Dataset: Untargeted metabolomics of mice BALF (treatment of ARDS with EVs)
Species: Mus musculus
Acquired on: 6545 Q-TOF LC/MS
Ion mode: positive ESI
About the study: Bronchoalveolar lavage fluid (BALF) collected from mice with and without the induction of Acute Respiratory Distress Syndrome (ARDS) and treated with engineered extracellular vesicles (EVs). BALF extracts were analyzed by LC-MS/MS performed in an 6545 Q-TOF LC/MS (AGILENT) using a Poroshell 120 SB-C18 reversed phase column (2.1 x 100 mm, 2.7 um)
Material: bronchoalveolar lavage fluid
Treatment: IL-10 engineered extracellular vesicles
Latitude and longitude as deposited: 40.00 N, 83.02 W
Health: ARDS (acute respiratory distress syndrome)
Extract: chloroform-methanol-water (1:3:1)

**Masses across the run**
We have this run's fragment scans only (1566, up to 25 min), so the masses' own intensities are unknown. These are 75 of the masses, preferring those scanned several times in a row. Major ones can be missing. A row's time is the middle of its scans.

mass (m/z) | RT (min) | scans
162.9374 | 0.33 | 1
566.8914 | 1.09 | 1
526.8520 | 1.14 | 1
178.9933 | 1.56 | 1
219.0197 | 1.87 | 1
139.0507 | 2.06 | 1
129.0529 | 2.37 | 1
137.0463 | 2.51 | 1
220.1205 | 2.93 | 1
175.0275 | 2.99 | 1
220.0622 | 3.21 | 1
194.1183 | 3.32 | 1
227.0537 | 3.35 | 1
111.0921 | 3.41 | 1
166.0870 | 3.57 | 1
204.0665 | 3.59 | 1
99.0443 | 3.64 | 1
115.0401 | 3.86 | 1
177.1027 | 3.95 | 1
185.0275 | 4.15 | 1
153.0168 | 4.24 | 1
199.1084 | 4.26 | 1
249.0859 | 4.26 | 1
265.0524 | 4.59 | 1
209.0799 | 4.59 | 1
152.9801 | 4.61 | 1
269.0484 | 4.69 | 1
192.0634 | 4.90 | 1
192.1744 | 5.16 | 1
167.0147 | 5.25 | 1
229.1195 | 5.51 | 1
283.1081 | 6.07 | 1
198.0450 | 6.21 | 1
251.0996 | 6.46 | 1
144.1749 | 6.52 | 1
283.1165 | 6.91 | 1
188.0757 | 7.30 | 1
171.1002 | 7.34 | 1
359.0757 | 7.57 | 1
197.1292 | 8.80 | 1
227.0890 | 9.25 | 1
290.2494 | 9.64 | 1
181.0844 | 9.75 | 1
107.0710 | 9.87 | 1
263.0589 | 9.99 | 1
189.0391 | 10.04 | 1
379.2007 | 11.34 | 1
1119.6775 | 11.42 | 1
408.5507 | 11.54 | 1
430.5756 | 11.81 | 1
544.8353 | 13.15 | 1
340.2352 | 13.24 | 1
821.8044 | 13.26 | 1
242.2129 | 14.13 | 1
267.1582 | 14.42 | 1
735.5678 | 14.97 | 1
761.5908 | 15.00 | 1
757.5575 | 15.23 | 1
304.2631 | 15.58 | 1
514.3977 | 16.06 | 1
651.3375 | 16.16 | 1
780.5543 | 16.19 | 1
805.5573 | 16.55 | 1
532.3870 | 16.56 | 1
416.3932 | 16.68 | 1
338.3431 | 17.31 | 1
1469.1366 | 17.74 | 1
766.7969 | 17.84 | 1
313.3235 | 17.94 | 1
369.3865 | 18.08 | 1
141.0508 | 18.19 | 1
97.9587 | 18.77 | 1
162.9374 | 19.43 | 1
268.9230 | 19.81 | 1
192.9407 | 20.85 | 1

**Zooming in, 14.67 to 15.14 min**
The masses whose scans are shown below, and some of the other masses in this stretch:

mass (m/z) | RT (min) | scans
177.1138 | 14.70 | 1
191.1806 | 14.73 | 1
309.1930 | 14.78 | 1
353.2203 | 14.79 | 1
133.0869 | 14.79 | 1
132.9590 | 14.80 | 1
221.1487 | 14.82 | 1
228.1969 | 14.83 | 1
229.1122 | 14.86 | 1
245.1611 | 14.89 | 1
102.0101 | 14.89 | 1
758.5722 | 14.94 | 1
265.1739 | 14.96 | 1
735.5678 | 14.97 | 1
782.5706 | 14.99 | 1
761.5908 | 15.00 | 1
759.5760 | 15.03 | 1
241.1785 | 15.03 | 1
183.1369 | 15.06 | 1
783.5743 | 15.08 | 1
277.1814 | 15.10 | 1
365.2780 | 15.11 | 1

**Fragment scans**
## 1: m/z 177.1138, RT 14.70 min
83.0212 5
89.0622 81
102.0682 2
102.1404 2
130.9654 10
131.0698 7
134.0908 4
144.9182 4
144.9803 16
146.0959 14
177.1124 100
Best ion formula, uncertain: C8H17O4+. This scan alone may not settle the call.

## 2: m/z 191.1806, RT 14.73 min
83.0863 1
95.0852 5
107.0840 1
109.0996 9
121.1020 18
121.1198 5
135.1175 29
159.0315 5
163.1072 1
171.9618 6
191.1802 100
Composition C14H23+; not identified further. Estimated probability 1.00.
Peak assignments: 83.0863: C6H11+; 95.0852: C7H11+ (C7H12 lost); 121.1020: C9H13+ (C5H10 lost); 135.1175: C10H15+ (C4H8 lost); 191.1802: C14H23+ precursor
Ranked candidates for C14H24O [M+H-H2O]+: CC1(C)CCCC2(C)C(CO)=CCCC12, p=10%; none of these, p=90%

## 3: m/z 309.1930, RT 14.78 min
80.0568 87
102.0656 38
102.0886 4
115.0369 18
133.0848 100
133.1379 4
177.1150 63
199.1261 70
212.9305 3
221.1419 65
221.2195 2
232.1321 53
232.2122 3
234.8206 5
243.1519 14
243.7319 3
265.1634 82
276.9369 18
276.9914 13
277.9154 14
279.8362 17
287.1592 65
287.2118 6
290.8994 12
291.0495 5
Best ion formula, uncertain: C14H29O7+.

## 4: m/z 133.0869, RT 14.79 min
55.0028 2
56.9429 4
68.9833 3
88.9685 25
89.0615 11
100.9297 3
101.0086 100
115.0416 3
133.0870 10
Best ion formula, uncertain: C6H13O3+. This spectrum alone may not be enough to confirm it. Much of the strong signal is not assigned to this ion.

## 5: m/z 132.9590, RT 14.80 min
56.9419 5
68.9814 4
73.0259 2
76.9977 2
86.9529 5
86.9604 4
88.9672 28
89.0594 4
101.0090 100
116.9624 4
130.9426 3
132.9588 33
Likely inorganic or metal-containing ion. This scan alone may not settle the call. Estimated probability 0.77.

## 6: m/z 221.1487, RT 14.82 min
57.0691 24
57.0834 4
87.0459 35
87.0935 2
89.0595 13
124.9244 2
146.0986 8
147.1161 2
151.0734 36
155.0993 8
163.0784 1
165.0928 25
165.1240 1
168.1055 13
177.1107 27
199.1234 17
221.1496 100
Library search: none. No confident formula.

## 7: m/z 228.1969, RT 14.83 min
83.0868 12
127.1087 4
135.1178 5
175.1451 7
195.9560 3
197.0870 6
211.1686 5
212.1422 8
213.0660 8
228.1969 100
Composition C13H26NO2+; not identified further.

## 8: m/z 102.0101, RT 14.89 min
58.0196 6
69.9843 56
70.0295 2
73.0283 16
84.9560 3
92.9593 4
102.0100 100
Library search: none. No confident formula. Mass differences fit CH4O to 69.9843, CO2 to 58.0196.

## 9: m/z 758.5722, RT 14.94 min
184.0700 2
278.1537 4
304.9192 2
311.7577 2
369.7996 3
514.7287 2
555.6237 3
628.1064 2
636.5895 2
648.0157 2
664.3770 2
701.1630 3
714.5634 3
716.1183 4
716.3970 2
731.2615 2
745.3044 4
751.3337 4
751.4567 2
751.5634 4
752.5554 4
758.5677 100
Best ion formula, uncertain: C42H81NO8P+.

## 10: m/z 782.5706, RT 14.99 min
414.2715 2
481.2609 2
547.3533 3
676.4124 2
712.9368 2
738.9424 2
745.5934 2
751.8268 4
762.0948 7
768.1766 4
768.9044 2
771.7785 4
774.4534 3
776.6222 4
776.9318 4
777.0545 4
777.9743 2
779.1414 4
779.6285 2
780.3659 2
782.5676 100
Best ion formula, uncertain: C42H82NNaO8P+. This scan alone may not settle the call.

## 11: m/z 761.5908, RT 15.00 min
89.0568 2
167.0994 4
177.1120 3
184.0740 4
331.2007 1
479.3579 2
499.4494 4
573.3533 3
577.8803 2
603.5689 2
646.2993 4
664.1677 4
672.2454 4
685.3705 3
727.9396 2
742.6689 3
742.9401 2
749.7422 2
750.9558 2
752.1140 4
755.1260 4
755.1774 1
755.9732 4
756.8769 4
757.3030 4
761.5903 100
Best ion formula, uncertain: C42H83NO8P+. The selected precursor is its M+1 isotope peak.

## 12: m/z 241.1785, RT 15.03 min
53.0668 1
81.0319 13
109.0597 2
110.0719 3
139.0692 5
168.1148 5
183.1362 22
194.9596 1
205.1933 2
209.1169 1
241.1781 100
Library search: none. No confident formula.

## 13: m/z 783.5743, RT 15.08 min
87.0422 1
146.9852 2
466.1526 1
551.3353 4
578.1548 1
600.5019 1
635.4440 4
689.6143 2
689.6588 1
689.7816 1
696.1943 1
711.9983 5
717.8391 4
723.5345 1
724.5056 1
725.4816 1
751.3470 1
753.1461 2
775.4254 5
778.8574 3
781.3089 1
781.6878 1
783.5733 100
Best ion formula, uncertain: C44H81NO8P+. The selected precursor is its M+1 isotope peak.

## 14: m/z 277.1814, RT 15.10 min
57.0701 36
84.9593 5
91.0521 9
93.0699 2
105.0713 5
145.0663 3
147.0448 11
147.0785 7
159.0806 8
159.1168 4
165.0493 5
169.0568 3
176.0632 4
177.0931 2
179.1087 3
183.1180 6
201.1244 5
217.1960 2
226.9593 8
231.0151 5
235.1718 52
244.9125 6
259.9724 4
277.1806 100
Ion C17H25O3+, likely [M+H]+ of C17H24O3; structure open. Estimated probability 0.79.
Peak assignments: 57.0701: C4H9+; 93.0699: C7H9+; 105.0713: C8H9+; 145.0663: C10H9O+; 147.0448: C9H7O2+; 159.0806: C11H11O+; 159.1168: C12H15+; 179.1087: C11H15O2+ (C6H10O lost); 183.1180: C14H15+; 235.1718: C15H23O2+ (C2H2O lost); 277.1806: C17H25O3+ precursor

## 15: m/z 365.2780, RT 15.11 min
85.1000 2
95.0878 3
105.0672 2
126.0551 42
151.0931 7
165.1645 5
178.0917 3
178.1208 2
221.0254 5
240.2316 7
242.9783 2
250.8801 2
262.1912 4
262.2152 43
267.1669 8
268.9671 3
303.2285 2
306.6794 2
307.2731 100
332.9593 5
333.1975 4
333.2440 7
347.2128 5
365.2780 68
Likely Lauramidopropyl betaine, CCCCCCCCCCCC(=O)NCCC[N+](C)(C)CC(=O)[O-] or a close isomer (C19H38N2O3, [M+Na]+). Estimated probability 0.90. Class: Carboxylic acids and derivatives.
Peak assignments: 126.0551: C6H8NO2+; 165.1645: C12H21+; 240.2316: C15H30NO+; 267.1669: C12H24N2NaO3+ (C7H14 lost); 365.2780: C19H38N2NaO3+ precursor

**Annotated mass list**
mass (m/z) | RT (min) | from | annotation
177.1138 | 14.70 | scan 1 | tentatively C8H17O4+
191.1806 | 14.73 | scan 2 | C14H23+
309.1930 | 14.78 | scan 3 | tentatively C14H29O7+
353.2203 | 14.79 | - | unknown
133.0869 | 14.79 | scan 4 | tentatively C6H13O3+ (the spectrum may be mixed)
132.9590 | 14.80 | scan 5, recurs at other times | probably an inorganic or metal-containing ion (perhaps background, or a peak's tail)
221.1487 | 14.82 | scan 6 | unknown
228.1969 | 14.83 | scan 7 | probably C13H26NO2+
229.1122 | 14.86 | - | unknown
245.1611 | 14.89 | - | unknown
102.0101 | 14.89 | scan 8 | unknown
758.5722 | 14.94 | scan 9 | tentatively C42H81NO8P+
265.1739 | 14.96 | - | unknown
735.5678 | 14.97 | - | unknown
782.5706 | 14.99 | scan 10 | tentatively C42H82NNaO8P+
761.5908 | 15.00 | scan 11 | perhaps an isotope peak of C42H83NO8P+
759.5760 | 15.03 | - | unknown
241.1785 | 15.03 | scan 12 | unknown
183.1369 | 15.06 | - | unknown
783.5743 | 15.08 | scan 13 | perhaps an isotope peak of C44H81NO8P+
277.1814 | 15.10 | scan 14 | probably C17H24O3 [M+H]+
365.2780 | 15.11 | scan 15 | likely Lauramidopropyl betaine or an isomer, C19H38N2O3 [M+Na]+, usually a lab contaminant